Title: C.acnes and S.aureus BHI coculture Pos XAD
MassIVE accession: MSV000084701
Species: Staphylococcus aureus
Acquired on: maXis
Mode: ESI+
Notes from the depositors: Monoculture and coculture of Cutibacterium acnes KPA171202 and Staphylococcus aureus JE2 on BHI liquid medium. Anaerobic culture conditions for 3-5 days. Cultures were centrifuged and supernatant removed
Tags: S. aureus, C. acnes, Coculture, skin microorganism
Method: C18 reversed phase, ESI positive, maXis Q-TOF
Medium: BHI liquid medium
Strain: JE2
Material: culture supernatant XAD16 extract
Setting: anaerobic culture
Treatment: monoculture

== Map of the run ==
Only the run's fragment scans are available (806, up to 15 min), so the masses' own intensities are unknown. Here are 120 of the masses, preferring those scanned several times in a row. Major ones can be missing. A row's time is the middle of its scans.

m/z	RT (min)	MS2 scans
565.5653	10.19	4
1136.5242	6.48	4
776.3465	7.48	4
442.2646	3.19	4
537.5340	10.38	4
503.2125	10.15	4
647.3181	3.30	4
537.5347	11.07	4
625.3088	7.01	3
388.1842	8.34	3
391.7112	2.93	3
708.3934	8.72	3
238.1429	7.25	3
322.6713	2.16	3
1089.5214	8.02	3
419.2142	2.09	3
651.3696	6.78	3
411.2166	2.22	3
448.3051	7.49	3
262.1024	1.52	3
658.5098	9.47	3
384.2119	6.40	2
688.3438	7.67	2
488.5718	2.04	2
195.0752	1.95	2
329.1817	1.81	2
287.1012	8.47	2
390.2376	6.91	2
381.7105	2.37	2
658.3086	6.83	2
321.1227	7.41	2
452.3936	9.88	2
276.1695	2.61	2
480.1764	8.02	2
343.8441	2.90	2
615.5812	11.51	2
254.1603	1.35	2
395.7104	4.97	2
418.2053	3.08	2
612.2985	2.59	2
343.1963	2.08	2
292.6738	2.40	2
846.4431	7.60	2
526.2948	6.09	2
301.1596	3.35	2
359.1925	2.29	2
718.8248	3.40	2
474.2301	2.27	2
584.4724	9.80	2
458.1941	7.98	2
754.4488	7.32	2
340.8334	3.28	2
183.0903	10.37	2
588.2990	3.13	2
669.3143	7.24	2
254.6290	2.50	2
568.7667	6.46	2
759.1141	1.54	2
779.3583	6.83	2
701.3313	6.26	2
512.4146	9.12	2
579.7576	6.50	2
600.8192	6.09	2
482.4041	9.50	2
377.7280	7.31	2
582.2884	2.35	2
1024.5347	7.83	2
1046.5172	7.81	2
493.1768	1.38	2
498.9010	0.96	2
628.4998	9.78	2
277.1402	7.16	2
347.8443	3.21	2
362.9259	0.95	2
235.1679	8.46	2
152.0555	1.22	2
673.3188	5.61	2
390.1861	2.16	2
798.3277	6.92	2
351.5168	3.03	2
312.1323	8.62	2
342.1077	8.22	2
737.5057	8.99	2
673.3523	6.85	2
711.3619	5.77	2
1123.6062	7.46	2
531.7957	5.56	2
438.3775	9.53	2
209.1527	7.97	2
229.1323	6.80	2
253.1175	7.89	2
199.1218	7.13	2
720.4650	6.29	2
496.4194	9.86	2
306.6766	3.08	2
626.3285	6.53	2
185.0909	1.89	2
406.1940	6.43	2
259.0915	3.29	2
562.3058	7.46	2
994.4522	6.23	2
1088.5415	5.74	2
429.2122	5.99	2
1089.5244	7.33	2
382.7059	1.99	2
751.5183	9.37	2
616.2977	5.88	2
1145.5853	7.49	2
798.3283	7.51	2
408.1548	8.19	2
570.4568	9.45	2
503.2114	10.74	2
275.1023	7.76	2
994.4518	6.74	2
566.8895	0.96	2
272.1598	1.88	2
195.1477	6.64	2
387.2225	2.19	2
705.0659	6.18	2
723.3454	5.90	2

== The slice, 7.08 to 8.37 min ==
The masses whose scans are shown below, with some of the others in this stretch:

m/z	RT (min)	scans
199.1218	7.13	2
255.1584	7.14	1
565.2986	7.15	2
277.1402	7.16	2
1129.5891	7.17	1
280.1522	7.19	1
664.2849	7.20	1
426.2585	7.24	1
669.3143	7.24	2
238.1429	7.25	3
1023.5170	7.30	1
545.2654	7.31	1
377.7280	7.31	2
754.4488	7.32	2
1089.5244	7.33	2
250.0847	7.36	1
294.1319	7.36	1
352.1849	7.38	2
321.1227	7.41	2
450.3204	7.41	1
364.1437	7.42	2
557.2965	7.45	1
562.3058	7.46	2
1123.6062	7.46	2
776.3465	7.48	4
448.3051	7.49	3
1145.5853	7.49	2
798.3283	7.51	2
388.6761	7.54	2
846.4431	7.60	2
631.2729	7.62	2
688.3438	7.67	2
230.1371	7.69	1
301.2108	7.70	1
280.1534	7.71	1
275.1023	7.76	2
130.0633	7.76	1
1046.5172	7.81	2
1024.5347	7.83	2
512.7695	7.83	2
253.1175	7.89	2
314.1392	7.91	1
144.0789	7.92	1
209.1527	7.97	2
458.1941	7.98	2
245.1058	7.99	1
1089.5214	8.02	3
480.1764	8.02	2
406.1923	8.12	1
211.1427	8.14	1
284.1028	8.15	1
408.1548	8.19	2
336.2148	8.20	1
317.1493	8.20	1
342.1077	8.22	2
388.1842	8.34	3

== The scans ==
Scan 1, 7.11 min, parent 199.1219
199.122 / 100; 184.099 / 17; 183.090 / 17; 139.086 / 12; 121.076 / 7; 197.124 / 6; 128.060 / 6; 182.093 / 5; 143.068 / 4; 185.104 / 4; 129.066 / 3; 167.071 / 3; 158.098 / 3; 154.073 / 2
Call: C13H15N2+; most likely C13H14N2 as [M+H]+. No structure assigned. This scan alone may not settle the call. Confidence 0.88.
Peaks:
- 121.076 = C7H9N2+
- 128.060 = C10H8+•
- 167.071 = C12H9N+•
- 183.090 = C12H11N2+
- 184.099 = C12H12N2+•
- 199.122 = C13H15N2+ precursor
Chance of each structure for C13H14N2 [M+H]+:
- 14% 3-benzyl-2,5-dimethylpyrazine, Cc1cnc(C)c(Cc2ccccc2)n1
- 6% 2-benzyl-3,5-dimethylpyrazine, Cc1cnc(Cc2ccccc2)c(C)n1
- 6% 5-benzyl-2,3-dimethylpyrazine, Cc1ncc(Cc2ccccc2)nc1C
- 74% not listed

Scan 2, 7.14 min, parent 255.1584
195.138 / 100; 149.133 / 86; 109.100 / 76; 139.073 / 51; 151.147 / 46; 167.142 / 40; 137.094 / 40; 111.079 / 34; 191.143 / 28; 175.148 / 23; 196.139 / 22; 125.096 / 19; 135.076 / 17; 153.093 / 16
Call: The ion is C14H23O4+. This scan alone may not settle the call.

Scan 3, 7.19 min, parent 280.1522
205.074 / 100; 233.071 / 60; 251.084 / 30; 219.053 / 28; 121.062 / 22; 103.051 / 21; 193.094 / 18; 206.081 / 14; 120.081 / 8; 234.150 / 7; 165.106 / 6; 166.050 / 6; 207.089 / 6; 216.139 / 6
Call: Tentative composition C15H22NO4+. Some main peaks are unassigned, so the spectrum may be mixed.

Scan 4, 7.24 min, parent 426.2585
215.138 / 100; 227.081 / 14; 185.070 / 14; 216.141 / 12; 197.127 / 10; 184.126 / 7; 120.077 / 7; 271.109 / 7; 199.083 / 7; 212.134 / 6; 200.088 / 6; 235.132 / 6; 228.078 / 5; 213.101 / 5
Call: Tentative composition C21H36N3O6+. This scan alone may not settle the call. Confidence 0.69.
Peaks:
- 185.070 = C11H9N2O+
- 197.127 = C10H17N2O2+
- 213.101 = C13H13N2O+
- 215.138 = C10H19N2O3+
- 228.078 = C17H10N+

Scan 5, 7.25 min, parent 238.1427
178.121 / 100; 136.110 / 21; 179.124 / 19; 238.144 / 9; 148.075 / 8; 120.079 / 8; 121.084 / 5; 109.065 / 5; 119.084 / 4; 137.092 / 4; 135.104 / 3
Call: C13H20NO3+; most likely C13H19NO3 as [M+H]+. No structure assigned. This scan alone may not settle the call. Confidence 0.79.
Peaks:
- 109.065 = C7H9O+
- 120.079 = C8H10N+
- 148.075 = C9H10NO+
- 178.121 = C11H16NO+
- 238.144 = C13H20NO3+ precursor

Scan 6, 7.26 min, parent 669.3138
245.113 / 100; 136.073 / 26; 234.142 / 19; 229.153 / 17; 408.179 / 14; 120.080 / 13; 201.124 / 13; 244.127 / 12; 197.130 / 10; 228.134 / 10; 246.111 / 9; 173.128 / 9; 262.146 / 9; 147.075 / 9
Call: Tentative composition C39H45N2O8+. This scan alone may not settle the call. Confidence 0.74.
Peaks:
- 120.080 = C8H10N+
- 147.075 = C5H11N2O3+
- 173.128 = C8H17N2O2+
- 197.130 = C15H17+
- 229.153 = C11H21N2O3+
- 245.113 = C10H17N2O5+
- 246.111 = C14H16NO3+
- 408.179 = C24H26NO5+

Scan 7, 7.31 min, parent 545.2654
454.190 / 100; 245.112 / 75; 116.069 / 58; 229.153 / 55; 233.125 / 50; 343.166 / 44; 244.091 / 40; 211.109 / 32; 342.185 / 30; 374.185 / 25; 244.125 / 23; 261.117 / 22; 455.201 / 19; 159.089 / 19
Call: Neutral losses: C8H13NO5 to 342.185. By mass alone: 116.069 C5H10NO2+. Formula: undetermined. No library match.

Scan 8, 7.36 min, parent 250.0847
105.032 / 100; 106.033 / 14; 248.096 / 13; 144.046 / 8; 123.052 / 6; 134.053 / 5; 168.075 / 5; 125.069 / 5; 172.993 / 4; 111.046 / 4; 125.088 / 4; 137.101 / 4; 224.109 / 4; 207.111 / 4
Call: The ion is C16H12NO2+. This scan alone may not settle the call. Confidence 0.93.
Peaks:
- 105.032 = C7H5O+

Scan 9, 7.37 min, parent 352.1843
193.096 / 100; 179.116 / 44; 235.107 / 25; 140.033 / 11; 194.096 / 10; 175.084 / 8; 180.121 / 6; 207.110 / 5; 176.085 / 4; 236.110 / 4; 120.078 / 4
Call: Tentative composition C17H26N3O5+. Confidence 0.79.
Peaks:
- 140.033 = C6H6NO3+
- 175.084 = C10H11N2O+
- 179.116 = C10H15N2O+
- 193.096 = C10H13N2O2+
- 207.110 = C11H15N2O2+
- 235.107 = C12H15N2O3+

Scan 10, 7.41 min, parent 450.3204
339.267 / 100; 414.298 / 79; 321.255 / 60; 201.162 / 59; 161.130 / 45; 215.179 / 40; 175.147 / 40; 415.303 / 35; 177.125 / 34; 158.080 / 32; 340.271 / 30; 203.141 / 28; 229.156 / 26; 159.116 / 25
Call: [M+H]+ of C26H43NO5; best candidate, uncertain: Glycoursodeoxycholic acid, CC(CCC(=O)NCC(=O)O)C1CCC2C3C(O)CC4CC(O)CCC4(C)C3CCC12C. Confidence 0.53.
Peaks:
- 158.080 = C7H12NO3+
- 159.116 = C12H15+
- 161.130 = C12H17+
- 175.147 = C13H19+
- 177.125 = C12H17O+
- 201.162 = C15H21+
- 203.141 = C14H19O+
- 229.156 = C16H21O+
- 321.255 = C24H33+
- 339.267 = C24H35O+
- 414.298 = C26H40NO3+
Chance of each structure for C26H43NO5 [M+H]+:
- 53% Glycoursodeoxycholic acid, CC(CCC(=O)NCC(=O)O)C1CCC2C3C(O)CC4CC(O)CCC4(C)C3CCC12C
- 3% glycodeoxycholic acid, CC(CCC(=O)NCC(=O)O)C1CCC2C3CCC4CC(O)CCC4(C)C3CC(O)C12C
- 44% not listed

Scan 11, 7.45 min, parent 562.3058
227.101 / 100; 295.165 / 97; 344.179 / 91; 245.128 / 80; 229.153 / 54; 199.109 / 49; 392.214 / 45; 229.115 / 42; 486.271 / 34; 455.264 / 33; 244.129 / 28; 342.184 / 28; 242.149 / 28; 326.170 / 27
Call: Formula: undetermined. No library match.

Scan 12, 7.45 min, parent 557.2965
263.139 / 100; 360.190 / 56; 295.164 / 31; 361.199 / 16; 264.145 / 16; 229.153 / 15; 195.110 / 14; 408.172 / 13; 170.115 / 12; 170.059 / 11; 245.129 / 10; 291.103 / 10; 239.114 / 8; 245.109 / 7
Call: C29H41N4O7+; most likely C29H40N4O7 as [M+H]+. No structure assigned. Confidence 0.89. Likely class: Polypeptides. This scan alone may not settle the call.
Peaks:
- 170.059 = C11H8NO+
- 195.110 = C10H15N2O2+
- 229.153 = C11H21N2O3+
- 263.139 = C17H17N3+•
- 295.164 = C15H23N2O4+
- 408.172 = C19H26N3O7+

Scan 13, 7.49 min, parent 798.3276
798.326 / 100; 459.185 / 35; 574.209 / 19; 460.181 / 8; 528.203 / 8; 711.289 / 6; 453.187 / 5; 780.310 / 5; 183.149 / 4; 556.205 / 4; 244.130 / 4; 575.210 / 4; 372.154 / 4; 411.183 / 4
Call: C35H49N7NaO13+; most likely C35H49N7O13 as [M+Na]+. No structure assigned. Another ion of the same compound would help confirm this. Confidence 0.87.
Peaks:
- 244.130 = C15H18NO2+
- 780.310 = C35H47N7NaO12+
- 798.326 = C35H49N7NaO13+ precursor

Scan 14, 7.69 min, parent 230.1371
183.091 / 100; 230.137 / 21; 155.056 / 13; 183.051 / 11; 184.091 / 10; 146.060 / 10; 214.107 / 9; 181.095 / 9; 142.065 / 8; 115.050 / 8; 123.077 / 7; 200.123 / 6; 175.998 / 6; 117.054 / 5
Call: Tentative composition C11H20NO4+. This scan alone may not settle the call.

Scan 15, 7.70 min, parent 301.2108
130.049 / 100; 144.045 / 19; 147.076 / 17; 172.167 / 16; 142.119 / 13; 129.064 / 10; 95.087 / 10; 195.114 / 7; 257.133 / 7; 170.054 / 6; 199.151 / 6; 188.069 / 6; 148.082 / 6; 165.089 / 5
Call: C15H29N2O4+; most likely C15H28N2O4 as [M+H]+. No structure assigned. This scan alone may not settle the call. Confidence 0.88.
Peaks:
- 129.064 = C5H9N2O2+
- 130.049 = C5H8NO3+
- 165.089 = C10H13O2+
- 172.167 = C10H22NO+
Chance of each structure for C15H28N2O4 [M+H]+:
- 39% Gln-C10:0, CCCCCCCCCC(=O)NC(CCC(N)=O)C(=O)O
- 61% not listed

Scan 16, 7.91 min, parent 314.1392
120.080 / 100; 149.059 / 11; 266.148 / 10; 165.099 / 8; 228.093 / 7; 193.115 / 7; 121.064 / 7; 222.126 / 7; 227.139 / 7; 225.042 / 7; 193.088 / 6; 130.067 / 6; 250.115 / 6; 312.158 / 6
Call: C18H20NO4+; most likely C18H19NO4 as [M+H]+. No structure assigned. This scan alone may not settle the call. Confidence 0.85.
Peaks:
- 120.080 = C8H10N+
- 121.064 = C8H9O+
- 149.059 = C9H9O2+
- 222.126 = C16H16N+
Chance of each structure for C18H19NO4 [M+H]+:
- 11% O=C(CCc1ccc(O)cc1)NC(Cc1ccccc1)C(=O)O
- 10% 2-[[2-(4-methoxyphenyl)acetyl]amino]-3-phenylpropanoic acid, COc1ccc(CC(=O)NC(Cc2ccccc2)C(=O)O)cc1
- 8% 2-[[2-(3-methoxyphenyl)acetyl]amino]-3-phenylpropanoic acid, COc1cccc(CC(=O)NC(Cc2ccccc2)C(=O)O)c1
- 4% 2-(3-phenoxypropanoylamino)-3-phenylpropanoic acid, O=C(CCOc1ccccc1)NC(Cc1ccccc1)C(=O)O
- 67% not listed

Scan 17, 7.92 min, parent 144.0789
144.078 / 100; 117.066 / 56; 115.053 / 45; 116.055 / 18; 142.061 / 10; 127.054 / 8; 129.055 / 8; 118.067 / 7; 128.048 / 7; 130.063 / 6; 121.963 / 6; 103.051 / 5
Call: By mass alone: 130.063 C9H8N+, 128.048 C9H6N+, 127.054 C10H7+, 115.053 C9H7+. Formula: undetermined. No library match.

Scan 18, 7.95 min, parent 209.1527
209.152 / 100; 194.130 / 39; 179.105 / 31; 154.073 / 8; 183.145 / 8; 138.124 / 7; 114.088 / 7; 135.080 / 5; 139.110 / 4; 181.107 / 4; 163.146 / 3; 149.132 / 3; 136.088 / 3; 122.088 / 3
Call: The ion is C13H21O2+.

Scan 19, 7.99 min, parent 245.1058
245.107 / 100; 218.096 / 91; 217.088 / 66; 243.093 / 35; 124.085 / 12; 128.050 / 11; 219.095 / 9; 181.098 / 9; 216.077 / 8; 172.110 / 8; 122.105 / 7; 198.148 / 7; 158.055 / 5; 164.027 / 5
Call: Tentative composition C17H13N2+. This scan alone may not settle the call.

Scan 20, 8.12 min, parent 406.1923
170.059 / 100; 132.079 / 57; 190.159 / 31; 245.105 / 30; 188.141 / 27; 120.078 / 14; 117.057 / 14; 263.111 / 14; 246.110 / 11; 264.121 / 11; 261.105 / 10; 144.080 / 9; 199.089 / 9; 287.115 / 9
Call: By mass alone: 144.080 C10H10N+, 132.079 C9H10N+. Formula: undetermined. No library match.

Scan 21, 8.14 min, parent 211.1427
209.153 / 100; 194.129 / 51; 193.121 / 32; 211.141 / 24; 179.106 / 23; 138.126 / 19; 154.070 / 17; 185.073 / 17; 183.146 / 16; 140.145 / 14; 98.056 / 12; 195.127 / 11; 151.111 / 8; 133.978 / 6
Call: Tentative composition C11H19N2O2+. This spectrum alone may not be enough to confirm it. Some main peaks are unassigned, so the spectrum may be mixed.

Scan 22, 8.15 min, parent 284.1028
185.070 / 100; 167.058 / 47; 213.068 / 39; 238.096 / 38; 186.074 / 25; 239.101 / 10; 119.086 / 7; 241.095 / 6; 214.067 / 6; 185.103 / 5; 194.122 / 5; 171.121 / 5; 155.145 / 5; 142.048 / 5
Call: Tentative composition C15H14N3O3+. This scan alone may not settle the call. Confidence 0.74.
Peaks:
- 142.048 = C6H8NO3+
- 167.058 = C11H7N2+
- 185.070 = C11H9N2O+
- 238.096 = C14H12N3O+
- 241.095 = C14H13N2O2+

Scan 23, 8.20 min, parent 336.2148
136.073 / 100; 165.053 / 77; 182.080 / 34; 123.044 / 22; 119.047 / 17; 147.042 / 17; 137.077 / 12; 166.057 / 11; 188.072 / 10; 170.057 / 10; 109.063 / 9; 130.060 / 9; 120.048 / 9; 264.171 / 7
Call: The ion is C19H30NO4+. This scan alone may not settle the call.

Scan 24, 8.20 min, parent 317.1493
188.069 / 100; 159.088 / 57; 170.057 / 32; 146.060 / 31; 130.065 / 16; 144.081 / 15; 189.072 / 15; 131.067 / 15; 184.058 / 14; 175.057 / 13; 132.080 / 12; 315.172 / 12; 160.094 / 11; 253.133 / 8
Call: C17H21N2O4+; most likely C17H20N2O4 as [M+H]+. No structure assigned. Confidence 0.92. Likely class: Carboxylic acids and derivatives. This scan alone may not settle the call.
Peaks:
- 132.080 = C9H10N+
- 184.058 = C8H10NO4+
- 188.069 = C11H10NO2+
Chance of each structure for C17H20N2O4 [M+H]+:
- 10% CC(=O)CCCC(=O)NC(Cc1c[nH]c2ccccc12)C(=O)O (in silico)
- 90% not listed

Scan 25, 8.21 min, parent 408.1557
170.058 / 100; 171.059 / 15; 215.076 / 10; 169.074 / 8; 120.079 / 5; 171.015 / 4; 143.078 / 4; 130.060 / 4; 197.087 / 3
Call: C22H22N3O5+; most likely C22H21N3O5 as [M+H]+. No structure assigned. Confidence 0.78.
Peaks:
- 120.079 = C8H10N+
- 169.074 = C11H9N2+
- 170.058 = C11H8NO+
- 215.076 = C9H13NO5+•

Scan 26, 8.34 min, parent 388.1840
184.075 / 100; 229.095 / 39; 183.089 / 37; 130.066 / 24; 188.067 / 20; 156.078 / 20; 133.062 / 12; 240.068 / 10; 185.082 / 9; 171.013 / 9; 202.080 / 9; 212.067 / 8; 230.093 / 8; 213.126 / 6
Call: Formula: undetermined. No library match.

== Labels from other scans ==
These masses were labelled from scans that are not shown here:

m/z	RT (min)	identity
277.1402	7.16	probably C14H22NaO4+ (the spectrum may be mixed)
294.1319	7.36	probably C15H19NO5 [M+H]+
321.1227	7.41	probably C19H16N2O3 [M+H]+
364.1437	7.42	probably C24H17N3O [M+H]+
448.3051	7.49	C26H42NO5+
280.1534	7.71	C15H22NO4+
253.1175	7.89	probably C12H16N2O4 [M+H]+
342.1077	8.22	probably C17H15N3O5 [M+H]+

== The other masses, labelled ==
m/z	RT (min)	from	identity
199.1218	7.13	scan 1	probably C13H14N2 [M+H]+
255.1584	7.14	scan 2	probably C14H23O4+
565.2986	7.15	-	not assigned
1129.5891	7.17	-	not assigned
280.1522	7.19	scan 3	tentatively C15H22NO4+ (the spectrum may be mixed)
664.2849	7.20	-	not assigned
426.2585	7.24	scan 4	tentatively C21H36N3O6+
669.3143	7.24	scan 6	tentatively C39H45N2O8+
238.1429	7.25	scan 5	probably C13H19NO3 [M+H]+
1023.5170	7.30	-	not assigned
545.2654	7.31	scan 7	not assigned
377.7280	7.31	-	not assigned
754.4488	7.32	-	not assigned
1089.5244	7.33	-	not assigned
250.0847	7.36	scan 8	probably C16H12NO2+
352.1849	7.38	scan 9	tentatively C17H26N3O5+
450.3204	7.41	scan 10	tentatively Glycoursodeoxycholic acid, C26H43NO5 [M+H]+
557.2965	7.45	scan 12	probably C29H40N4O7 [M+H]+
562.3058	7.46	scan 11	not assigned
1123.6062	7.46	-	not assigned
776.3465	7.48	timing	probably [M+H]+ of the molecule that gives 798.3283 (C35H49N7O13)
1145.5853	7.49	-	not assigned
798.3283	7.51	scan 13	probably C35H49N7O13 [M+Na]+
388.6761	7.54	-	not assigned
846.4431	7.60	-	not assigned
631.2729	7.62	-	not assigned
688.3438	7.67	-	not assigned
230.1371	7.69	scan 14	tentatively C11H20NO4+
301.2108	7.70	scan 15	probably C15H28N2O4 [M+H]+
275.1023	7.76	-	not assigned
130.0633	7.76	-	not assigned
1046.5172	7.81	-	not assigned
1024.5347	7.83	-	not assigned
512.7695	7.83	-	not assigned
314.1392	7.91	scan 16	probably C18H19NO4 [M+H]+
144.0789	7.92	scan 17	not assigned
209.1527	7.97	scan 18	probably C13H21O2+
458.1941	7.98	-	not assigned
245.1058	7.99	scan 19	tentatively C17H13N2+
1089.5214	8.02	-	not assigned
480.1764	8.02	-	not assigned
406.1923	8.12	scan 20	not assigned
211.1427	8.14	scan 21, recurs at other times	tentatively C11H19N2O2+ (the spectrum may be mixed) (perhaps background, or a peak's tail)
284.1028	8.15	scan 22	tentatively C15H14N3O3+
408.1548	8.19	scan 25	probably C22H21N3O5 [M+H]+
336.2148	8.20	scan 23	probably C19H30NO4+
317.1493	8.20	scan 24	probably C17H20N2O4 [M+H]+
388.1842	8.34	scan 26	not assigned

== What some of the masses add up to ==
- At 7.51 min, 2 masses probably come from one molecule, C35H49N7O13: 798.3283 [M+Na]+ and 776.3465 [M+H]+.